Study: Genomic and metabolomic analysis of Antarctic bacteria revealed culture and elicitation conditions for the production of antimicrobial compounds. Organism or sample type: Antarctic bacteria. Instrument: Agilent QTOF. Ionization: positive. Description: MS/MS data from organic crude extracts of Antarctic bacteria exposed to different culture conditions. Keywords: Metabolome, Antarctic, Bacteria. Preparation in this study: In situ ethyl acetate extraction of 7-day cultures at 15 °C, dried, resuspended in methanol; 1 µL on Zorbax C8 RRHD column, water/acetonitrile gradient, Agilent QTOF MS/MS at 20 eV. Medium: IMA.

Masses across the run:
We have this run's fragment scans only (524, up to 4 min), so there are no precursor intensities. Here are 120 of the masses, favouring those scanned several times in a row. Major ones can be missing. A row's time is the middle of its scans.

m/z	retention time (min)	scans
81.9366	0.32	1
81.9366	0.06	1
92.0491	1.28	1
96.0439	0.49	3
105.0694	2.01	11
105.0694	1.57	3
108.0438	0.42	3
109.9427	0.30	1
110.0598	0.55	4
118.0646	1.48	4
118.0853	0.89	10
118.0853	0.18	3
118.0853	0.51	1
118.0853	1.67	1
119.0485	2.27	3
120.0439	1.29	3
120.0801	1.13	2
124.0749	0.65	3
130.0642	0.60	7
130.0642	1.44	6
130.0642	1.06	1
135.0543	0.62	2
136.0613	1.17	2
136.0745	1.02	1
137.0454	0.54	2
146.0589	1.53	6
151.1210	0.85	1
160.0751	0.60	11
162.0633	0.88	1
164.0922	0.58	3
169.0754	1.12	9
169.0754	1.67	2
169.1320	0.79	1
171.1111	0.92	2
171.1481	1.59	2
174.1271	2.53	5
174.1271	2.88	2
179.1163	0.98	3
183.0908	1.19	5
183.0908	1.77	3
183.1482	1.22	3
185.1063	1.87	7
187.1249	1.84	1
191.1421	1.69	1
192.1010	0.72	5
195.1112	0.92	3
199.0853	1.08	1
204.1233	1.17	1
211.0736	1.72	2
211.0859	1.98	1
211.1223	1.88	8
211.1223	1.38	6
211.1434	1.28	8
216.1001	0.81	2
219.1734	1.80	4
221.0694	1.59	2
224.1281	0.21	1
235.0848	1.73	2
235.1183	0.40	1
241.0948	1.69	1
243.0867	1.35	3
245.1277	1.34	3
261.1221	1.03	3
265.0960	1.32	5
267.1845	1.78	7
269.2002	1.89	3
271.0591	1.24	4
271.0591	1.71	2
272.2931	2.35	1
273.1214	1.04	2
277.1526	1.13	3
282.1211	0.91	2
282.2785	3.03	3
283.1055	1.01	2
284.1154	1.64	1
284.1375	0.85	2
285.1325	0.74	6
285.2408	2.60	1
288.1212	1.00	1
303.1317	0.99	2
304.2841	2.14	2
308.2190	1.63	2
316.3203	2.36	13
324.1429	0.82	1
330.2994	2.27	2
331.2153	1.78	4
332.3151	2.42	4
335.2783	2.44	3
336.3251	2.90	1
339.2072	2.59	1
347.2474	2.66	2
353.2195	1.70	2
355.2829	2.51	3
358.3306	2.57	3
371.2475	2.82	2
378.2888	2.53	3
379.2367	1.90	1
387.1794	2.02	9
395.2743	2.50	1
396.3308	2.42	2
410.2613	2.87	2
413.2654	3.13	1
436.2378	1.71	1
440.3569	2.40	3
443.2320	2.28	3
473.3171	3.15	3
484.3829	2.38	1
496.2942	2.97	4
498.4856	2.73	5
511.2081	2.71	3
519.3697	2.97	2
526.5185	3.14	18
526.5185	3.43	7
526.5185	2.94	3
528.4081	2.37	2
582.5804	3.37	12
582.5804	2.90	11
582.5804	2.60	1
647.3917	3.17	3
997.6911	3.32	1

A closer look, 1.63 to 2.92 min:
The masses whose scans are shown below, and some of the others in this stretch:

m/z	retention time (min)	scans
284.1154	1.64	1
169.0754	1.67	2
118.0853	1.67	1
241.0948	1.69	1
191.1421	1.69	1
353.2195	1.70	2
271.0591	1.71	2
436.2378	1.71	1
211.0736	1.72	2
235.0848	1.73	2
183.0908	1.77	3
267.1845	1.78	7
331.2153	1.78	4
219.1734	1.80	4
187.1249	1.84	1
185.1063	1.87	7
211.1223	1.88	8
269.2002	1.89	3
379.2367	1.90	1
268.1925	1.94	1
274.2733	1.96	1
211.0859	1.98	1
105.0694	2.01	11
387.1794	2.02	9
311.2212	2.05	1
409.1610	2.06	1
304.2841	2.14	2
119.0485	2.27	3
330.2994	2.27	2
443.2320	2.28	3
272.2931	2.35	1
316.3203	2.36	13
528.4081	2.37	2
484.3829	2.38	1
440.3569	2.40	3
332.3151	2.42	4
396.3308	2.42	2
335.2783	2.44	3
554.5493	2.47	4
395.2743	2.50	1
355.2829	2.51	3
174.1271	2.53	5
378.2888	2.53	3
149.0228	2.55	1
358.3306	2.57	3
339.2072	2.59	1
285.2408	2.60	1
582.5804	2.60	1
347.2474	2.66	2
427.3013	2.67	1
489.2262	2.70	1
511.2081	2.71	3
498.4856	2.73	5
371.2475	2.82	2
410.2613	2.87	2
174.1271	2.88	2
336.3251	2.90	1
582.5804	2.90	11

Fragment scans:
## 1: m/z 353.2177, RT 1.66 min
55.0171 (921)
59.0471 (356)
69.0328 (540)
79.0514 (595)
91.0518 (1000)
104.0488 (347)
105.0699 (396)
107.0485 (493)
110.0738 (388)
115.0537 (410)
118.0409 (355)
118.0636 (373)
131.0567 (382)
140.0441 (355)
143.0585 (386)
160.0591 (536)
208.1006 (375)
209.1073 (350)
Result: By mass alone: 105.0699 C8H9+, 55.0171 C3H3O+. No confident formula. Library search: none.

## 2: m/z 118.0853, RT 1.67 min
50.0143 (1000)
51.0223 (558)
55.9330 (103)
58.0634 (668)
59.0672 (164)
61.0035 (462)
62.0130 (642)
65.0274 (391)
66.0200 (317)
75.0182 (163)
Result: Ion formula C5H12NO2+; adduct and structure open. A better scan would help confirm this.

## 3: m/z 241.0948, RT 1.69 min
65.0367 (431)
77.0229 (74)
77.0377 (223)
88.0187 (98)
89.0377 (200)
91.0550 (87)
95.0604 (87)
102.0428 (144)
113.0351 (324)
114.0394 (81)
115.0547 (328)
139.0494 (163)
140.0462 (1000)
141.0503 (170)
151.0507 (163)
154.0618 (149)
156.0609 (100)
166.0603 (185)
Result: Ion formula probably C14H13N2O2+. A better scan would help confirm this. Some main peaks are unassigned, so the spectrum may be mixed.

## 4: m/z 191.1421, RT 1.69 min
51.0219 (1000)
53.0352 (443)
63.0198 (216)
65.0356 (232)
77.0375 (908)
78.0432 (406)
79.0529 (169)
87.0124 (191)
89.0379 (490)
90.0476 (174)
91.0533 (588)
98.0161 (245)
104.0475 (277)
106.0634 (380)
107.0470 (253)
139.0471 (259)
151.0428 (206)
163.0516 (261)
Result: Likely formula C13H18O ([M+H]+, ion C13H19O+).

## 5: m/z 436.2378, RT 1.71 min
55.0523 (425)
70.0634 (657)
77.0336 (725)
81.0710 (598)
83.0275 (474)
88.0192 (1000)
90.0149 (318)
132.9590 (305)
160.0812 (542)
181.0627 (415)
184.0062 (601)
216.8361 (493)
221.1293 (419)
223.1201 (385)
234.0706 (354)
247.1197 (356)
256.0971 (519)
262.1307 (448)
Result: By mass alone: 81.0710 C6H9+, 70.0634 C4H8N+. No confident formula. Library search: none.

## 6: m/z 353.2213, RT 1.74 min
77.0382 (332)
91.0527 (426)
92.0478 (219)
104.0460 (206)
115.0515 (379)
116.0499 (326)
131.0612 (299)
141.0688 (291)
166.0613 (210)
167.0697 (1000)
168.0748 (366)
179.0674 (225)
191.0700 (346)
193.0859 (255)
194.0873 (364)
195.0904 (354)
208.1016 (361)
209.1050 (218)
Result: By mass alone: 116.0499 C8H6N+. No confident formula. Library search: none.

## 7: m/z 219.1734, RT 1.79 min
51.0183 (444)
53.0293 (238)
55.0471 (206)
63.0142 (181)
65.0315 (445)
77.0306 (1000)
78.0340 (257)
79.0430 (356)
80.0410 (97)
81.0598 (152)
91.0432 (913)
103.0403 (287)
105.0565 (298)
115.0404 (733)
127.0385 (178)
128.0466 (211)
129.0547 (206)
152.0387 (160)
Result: Ion formula C15H23O+; adduct and structure open. A better scan would help confirm this. Some main peaks are unassigned, so the spectrum may be mixed.

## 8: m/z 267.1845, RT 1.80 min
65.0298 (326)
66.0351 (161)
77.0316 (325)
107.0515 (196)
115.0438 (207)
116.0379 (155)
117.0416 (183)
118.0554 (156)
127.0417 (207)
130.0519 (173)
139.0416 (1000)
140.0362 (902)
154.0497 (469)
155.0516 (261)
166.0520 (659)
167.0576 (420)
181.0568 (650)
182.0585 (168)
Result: Ion formula probably C18H23N2+. A better scan would help confirm this. Some main peaks are unassigned, so the spectrum may be mixed.

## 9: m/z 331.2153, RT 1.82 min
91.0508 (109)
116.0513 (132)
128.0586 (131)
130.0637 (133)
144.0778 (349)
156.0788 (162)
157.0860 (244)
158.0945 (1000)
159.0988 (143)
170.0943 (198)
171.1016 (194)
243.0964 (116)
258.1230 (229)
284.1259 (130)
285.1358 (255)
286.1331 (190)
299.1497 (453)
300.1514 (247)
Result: Ion formula probably C23H27N2+. Some main peaks are unassigned, so the spectrum may be mixed.

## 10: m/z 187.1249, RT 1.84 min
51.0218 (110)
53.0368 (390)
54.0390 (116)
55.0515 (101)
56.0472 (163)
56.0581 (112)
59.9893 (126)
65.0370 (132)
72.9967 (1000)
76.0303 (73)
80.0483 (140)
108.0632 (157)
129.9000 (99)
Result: Likely formula C9H18N2S ([M+H]+, ion C9H19N2S+). A better scan would help confirm this.
Peak formulas, by exact mass: 51.0218 = C4H3+; 53.0368 = C4H5+; 59.9893 = CH2NS+; 65.0370 = C5H5+; 80.0483 = C5H6N+

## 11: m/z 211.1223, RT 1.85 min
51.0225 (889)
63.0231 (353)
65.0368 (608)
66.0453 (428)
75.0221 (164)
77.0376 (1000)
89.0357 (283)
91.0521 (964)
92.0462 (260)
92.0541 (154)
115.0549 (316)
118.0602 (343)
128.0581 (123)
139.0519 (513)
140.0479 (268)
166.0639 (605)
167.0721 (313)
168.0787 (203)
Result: Likely formula C14H14N2 ([M+H]+, ion C14H15N2+).
Candidates for C14H14N2 [M+H]+, with the chance of each: N,N-diphenylaziridin-1-amine, c1ccc(N(c2ccccc2)N2CC2)cc1 0.07; 2-ethenyl-1,1-diphenylhydrazine, C=CNN(c1ccccc1)c1ccccc1 0.05; not listed 0.88
Peak formulas, by exact mass: 51.0225 = C4H3+; 63.0231 = C5H3+; 65.0368 = C5H5+; 77.0376 = C6H5+; 115.0549 = C9H7+ (C5H8N2 lost); 140.0479 = C10H6N+ (C4H9N lost); 166.0639 = C12H8N+ (C2H7N lost); 168.0787 = C12H10N+ (C2H5N lost)

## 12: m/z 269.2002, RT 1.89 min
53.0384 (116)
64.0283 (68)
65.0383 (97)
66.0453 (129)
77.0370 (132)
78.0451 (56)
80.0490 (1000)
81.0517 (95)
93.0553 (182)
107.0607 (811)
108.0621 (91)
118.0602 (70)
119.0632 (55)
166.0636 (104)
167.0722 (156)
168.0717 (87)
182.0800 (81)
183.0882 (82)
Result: [M+H]+ of C18H24N2, probably 6PPD, CC(C)CC(C)Nc1ccc(Nc2ccccc2)cc1. Likely class: Organonitrogen compounds.
Candidates for C18H24N2 [M+H]+, with the chance of each: 6PPD, CC(C)CC(C)Nc1ccc(Nc2ccccc2)cc1 0.88; 4-N-hexan-2-yl-1-N-phenylbenzene-1,4-diamine, CCCCC(C)Nc1ccc(Nc2ccccc2)cc1 0.04; not listed 0.08
Peak formulas, by exact mass: 53.0384 = C4H5+; 65.0383 = C5H5+; 77.0370 = C6H5+ phenyl; 80.0490 = C5H6N+; 107.0607 = C6H7N2+

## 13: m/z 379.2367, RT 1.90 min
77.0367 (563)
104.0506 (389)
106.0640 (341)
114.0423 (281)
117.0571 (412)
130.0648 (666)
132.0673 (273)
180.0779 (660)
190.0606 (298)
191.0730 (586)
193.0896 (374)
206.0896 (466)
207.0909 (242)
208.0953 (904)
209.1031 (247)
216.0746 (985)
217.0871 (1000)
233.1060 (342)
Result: By mass alone: 130.0648 C9H8N+. No confident formula. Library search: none.

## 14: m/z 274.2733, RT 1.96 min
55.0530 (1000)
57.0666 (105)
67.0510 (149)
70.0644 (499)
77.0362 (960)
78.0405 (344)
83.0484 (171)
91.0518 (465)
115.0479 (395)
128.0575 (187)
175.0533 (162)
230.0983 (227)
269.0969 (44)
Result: Ion formula probably C16H36NO2+. Some main peaks are unassigned, so the spectrum may be mixed.

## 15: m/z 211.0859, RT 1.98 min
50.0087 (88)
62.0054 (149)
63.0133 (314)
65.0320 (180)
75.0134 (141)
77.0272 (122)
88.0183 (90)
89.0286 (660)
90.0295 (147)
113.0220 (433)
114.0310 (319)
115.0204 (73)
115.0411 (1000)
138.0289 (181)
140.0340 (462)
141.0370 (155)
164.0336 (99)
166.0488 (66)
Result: Ion formula probably C13H11N2O+. A better scan would help confirm this. Some main peaks are unassigned, so the spectrum may be mixed.

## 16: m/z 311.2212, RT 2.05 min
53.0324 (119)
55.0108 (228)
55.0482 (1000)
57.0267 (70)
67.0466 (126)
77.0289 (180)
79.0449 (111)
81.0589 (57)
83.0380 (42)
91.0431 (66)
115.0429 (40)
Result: Ion formula C18H31O4+; adduct and structure open. A better scan would help confirm this. Some main peaks are unassigned, so the spectrum may be mixed.

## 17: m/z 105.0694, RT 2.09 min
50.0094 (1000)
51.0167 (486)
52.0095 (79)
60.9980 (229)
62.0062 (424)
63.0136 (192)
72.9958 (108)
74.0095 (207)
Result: Ion formula C8H9+; adduct and structure open. Some main peaks are unassigned, so the spectrum may be mixed.

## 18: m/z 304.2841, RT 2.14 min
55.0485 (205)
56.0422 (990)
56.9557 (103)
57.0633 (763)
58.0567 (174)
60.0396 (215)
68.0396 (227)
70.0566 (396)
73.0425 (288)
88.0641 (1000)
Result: Ion formula probably C17H38NO3+. Another ion of the same compound would help confirm this. Some main peaks are unassigned, so the spectrum may be mixed.

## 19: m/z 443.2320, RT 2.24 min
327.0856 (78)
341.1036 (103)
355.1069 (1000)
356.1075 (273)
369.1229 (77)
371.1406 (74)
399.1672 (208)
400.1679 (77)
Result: Ion formula C28H31N2O3+; adduct and structure open. Some main peaks are unassigned, so the spectrum may be mixed.

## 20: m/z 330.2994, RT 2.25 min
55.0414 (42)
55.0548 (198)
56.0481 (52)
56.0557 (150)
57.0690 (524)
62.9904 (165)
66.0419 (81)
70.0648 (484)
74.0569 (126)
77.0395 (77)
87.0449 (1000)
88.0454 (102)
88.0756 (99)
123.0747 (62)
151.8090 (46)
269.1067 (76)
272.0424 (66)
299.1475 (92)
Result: Likely formula C19H39NO3 ([M+H]+, ion C19H40NO3+).
Peak formulas, by exact mass: 55.0548 = C4H7+; 56.0481 = C3H6N+; 57.0690 = C4H9+; 70.0648 = C4H8N+; 77.0395 = C6H5+; 87.0449 = C4H7O2+; 88.0756 = C4H10NO+

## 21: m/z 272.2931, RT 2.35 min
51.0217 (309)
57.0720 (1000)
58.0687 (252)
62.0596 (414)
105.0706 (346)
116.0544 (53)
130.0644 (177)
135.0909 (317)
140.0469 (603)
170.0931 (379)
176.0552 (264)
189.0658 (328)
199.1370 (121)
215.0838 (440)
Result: Ion formula probably C17H38NO+. A better scan would help confirm this. Some main peaks are unassigned, so the spectrum may be mixed.

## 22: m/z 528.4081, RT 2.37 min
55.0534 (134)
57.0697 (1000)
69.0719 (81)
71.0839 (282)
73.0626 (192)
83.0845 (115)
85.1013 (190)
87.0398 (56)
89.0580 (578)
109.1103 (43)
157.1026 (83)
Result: Tentatively CCCCCCCCCCOCCOCCOCCOCCOCCOCCOCCOCCO or a related isomer (C26H54O9, [M+NH4]+).
Peak formulas, by exact mass: 55.0534 = C4H7+; 57.0697 = C4H9+; 71.0839 = C5H11+; 83.0845 = C6H11+; 85.1013 = C6H13+; 89.0580 = C4H9O2+

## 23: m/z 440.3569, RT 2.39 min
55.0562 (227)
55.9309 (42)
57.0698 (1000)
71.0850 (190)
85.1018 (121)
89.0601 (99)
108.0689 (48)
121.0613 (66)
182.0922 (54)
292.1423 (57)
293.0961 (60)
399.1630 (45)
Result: Likely formula C22H46O7 ([M+NH4]+, ion C22H50NO7+). Likely class: Organooxygen compounds.
Candidates for C22H46O7 [M+NH4]+, with the chance of each: CCCCCCCCCCOCCOCCOCCOCCOCCOCCO 0.50; not listed 0.50
Peak formulas, by exact mass: 57.0698 = C4H9+; 71.0850 = C5H11+; 85.1018 = C6H13+; 89.0601 = C4H9O2+

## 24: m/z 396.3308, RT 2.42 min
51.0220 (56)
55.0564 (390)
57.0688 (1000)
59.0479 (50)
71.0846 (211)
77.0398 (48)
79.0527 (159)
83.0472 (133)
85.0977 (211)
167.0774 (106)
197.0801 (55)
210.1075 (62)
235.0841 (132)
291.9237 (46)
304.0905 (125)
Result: Likely formula C20H42O6 ([M+NH4]+, ion C20H46NO6+).
Candidates for C20H42O6 [M+NH4]+, with the chance of each: 2-[2-[2-[2-(2-decoxyethoxy)ethoxy]ethoxy]ethoxy]ethanol, CCCCCCCCCCOCCOCCOCCOCCOCCO 0.10; not listed 0.90
Peak formulas, by exact mass: 51.0220 = C4H3+; 57.0688 = C4H9+; 59.0479 = C3H7O+; 71.0846 = C5H11+; 77.0398 = C6H5+; 79.0527 = C6H7+

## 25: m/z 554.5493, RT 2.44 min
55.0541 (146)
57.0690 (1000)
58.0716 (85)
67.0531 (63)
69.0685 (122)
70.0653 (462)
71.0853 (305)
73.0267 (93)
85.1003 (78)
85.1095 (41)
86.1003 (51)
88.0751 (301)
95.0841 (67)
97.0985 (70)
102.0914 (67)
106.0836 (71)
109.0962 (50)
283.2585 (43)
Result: Ion formula probably C35H72NO3+.
Peak formulas, by exact mass: 55.0541 = C4H7+; 57.0690 = C4H9+; 67.0531 = C5H7+; 69.0685 = C5H9+; 71.0853 = C5H11+; 73.0267 = C3H5O2+; 85.1003 = C6H13+; 95.0841 = C7H11+

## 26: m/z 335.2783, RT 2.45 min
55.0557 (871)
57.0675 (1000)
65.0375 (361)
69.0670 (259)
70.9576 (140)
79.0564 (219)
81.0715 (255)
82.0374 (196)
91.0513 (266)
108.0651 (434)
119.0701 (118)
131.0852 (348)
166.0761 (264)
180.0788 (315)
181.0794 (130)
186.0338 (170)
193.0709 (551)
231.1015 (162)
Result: Ion formula C18H39O5+; adduct and structure open. A better scan would help confirm this. Some main peaks are unassigned, so the spectrum may be mixed.

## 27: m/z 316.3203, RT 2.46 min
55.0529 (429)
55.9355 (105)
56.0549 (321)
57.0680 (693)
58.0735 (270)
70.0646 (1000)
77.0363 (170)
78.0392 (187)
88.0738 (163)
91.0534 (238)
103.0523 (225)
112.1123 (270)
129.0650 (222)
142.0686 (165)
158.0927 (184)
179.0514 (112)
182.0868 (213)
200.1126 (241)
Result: Ion formula probably C19H42NO2+.
Candidates for C19H38O2 [M+NH4]+, with the chance of each: Methyl stearate, CCCCCCCCCCCCCCCCCC(=O)OC 0.25; Isopropyl palmitate, CCCCCCCCCCCCCCCC(=O)OC(C)C 0.08; octyl undecanoate, CCCCCCCCCCC(=O)OCCCCCCCC 0.07; heptyl dodecanoate, CCCCCCCCCCCC(=O)OCCCCCCC 0.04; not listed 0.56
Peak formulas, by exact mass: 55.0529 = C4H7+; 57.0680 = C4H9+; 70.0646 = C4H8N+; 88.0738 = C4H10NO+; 112.1123 = C7H14N+

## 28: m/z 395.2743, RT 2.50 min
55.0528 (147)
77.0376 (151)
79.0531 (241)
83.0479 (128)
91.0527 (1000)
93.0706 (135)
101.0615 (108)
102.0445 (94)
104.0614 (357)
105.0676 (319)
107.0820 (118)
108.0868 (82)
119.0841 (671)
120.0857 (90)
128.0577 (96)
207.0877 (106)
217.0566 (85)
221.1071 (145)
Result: Ion formula probably C23H39O5+. A better scan would help confirm this.
Candidates for C23H38O5 [M+H]+, with the chance of each: Gemeprost, CCCCC(C)(C)C(O)C=CC1C(O)CC(=O)C1CCCCC=CC(=O)OC 0.26; not listed 0.74
Peak formulas, by exact mass: 55.0528 = C4H7+; 77.0376 = C6H5+; 79.0531 = C6H7+; 83.0479 = C5H7O+; 91.0527 = C7H7+; 93.0706 = C7H9+; 119.0841 = C9H11+

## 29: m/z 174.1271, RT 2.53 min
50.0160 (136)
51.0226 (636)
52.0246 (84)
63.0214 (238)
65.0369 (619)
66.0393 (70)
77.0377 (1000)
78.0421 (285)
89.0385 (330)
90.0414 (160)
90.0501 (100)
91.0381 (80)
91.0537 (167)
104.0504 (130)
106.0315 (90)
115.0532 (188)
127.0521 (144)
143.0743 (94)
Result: Tentatively 2,2,4-Trimethyl-1,2-dihydroquinoline, CC1=CC(C)(C)Nc2ccccc21 (C12H15N, [M+H]+).
Candidates for C12H15N [M+H]+, with the chance of each: 2,2,4-Trimethyl-1,2-dihydroquinoline, CC1=CC(C)(C)Nc2ccccc21 0.55; not listed 0.45
Peak formulas, by exact mass: 51.0226 = C4H3+; 63.0214 = C5H3+; 65.0369 = C5H5+; 77.0377 = C6H5+ (C6H11N lost); 89.0385 = C7H5+ (C5H11N lost); 91.0537 = C7H7+ (C5H9N lost); 104.0504 = C7H6N+ (C5H10 lost); 115.0532 = C9H7+ (C3H9N lost)

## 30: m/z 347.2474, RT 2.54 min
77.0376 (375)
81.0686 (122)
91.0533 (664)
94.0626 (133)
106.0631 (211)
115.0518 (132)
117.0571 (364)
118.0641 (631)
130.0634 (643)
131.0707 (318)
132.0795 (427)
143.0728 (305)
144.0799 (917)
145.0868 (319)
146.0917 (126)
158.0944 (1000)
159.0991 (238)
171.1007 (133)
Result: Ion formula probably C24H31N2+.
Candidates for C24H30N2 [M+H]+, with the chance of each: CC1=CC(C)(C)Nc2ccc(C3(C)CC(C)(C)Nc4ccccc43)cc21 0.16; not listed 0.84
Peak formulas, by exact mass: 77.0376 = C6H5+; 81.0686 = C6H9+; 91.0533 = C7H7+; 118.0641 = C8H8N+; 130.0634 = C9H8N+; 132.0795 = C9H10N+; 144.0799 = C10H10N+; 158.0944 = C11H12N+

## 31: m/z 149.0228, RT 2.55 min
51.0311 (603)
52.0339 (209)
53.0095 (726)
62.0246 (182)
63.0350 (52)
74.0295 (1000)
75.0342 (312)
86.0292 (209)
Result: Ion formula probably C8H5O3+. Some main peaks are unassigned, so the spectrum may be mixed.

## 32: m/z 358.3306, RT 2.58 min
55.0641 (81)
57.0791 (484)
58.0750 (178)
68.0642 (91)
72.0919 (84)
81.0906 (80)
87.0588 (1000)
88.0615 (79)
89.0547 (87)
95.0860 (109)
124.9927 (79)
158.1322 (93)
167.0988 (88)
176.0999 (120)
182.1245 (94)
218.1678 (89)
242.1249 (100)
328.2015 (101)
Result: Ion formula probably C21H44NO3+. A better scan would help confirm this. Some main peaks are unassigned, so the spectrum may be mixed.

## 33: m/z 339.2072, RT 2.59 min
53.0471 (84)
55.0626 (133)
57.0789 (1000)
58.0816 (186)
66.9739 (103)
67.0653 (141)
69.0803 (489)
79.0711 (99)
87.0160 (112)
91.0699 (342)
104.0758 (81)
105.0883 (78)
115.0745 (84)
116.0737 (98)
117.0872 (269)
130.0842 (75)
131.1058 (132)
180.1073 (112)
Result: Ion formula probably C21H27N2O2+. A better scan would help confirm this. Some main peaks are unassigned, so the spectrum may be mixed.

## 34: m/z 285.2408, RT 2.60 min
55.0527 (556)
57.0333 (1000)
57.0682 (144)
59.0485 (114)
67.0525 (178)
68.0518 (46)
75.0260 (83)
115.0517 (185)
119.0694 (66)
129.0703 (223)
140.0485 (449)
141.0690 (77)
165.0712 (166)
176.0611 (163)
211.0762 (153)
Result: Ion formula probably C17H33O3+.
Peak formulas, by exact mass: 55.0527 = C4H7+; 57.0333 = C3H5O+; 57.0682 = C4H9+; 59.0485 = C3H7O+; 67.0525 = C5H7+; 119.0694 = C5H11O3+

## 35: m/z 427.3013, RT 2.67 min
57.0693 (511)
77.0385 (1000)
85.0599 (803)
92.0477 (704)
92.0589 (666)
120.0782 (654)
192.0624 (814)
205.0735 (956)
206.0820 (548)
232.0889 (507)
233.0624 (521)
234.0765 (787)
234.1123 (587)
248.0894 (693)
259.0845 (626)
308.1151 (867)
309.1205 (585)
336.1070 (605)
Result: By mass alone: 77.0385 C6H5+, 57.0693 C4H9+. No confident formula. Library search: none.

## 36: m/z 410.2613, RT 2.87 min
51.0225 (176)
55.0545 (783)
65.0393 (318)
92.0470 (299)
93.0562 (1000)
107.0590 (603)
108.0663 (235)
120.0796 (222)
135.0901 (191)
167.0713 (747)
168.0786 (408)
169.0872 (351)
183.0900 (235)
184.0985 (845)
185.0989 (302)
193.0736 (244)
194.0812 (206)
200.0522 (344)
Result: Ion formula probably C25H36N3S+.
Peak formulas, by exact mass: 51.0225 = C4H3+; 55.0545 = C4H7+; 65.0393 = C5H5+; 107.0590 = C6H7N2+; 120.0796 = C8H10N+; 135.0901 = C8H11N2+; 168.0786 = C12H10N+; 183.0900 = C12H11N2+; 193.0736 = C13H9N2+; 200.0522 = C12H10NS+

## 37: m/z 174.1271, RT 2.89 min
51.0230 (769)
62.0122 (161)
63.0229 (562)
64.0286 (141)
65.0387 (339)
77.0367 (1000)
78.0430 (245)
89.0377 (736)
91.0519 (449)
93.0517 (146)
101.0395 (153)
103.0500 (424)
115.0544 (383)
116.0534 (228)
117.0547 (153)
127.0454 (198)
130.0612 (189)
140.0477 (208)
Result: Ion formula C12H16N+; adduct and structure open. A better scan would help confirm this. Some main peaks are unassigned, so the spectrum may be mixed.

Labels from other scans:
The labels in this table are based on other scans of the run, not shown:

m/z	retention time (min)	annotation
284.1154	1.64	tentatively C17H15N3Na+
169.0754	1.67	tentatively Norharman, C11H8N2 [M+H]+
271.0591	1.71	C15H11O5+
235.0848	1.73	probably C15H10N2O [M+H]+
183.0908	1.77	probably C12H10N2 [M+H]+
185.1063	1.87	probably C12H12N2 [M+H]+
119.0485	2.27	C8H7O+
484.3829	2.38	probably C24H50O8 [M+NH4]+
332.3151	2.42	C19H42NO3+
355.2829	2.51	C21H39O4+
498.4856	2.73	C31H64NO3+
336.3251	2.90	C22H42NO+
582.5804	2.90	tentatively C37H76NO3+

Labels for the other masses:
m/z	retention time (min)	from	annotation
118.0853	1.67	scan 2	probably C5H12NO2+
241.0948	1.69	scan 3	tentatively C14H13N2O2+ (the spectrum may be mixed)
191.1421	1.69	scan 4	probably C13H18O [M+H]+
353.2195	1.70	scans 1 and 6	unknown
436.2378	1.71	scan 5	unknown
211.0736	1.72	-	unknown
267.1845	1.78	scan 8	tentatively C18H23N2+ (the spectrum may be mixed)
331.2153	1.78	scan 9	tentatively C23H27N2+ (the spectrum may be mixed)
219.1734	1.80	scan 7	probably C15H23O+ (the spectrum may be mixed)
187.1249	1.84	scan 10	probably C9H18N2S [M+H]+
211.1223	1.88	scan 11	probably C14H14N2 [M+H]+
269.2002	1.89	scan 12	likely 6PPD, C18H24N2 [M+H]+, usually a lab contaminant
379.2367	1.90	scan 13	unknown
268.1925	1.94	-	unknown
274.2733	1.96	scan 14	tentatively C16H36NO2+ (the spectrum may be mixed)
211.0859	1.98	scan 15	tentatively C13H11N2O+ (the spectrum may be mixed)
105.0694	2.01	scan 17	probably C8H9+ (the spectrum may be mixed)
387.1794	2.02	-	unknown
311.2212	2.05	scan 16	probably C18H31O4+ (the spectrum may be mixed)
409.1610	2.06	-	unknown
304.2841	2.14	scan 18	tentatively C17H38NO3+ (the spectrum may be mixed)
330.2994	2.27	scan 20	probably C19H39NO3 [M+H]+
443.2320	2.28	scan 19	probably C28H31N2O3+ (the spectrum may be mixed)
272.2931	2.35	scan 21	tentatively C17H38NO+ (the spectrum may be mixed)
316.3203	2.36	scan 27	tentatively C19H42NO2+
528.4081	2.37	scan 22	tentatively CCCCCCCCCCOCCOCCOCCOCCOCCOCCOCCOCCO or an isomer, C26H54O9 [M+NH4]+, usually a lab contaminant
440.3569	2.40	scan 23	probably C22H46O7 [M+NH4]+
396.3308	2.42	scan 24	probably C20H42O6 [M+NH4]+
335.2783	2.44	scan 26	probably C18H39O5+ (the spectrum may be mixed)
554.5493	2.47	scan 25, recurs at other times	tentatively C35H72NO3+ (perhaps background, or a peak's tail)
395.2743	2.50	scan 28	tentatively C23H39O5+
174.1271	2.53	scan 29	tentatively 2,2,4-Trimethyl-1,2-dihydroquinoline, C12H15N [M+H]+, usually a lab contaminant
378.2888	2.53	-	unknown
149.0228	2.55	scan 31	tentatively C8H5O3+ (the spectrum may be mixed)
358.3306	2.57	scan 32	tentatively C21H44NO3+ (the spectrum may be mixed)
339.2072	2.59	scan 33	tentatively C21H27N2O2+ (the spectrum may be mixed)
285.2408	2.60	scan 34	tentatively C17H33O3+
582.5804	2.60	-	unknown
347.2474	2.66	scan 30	tentatively C24H31N2+
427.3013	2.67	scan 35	unknown
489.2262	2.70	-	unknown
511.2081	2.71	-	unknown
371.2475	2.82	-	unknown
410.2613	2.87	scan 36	tentatively C25H36N3S+
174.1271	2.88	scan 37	probably C12H16N+ (the spectrum may be mixed)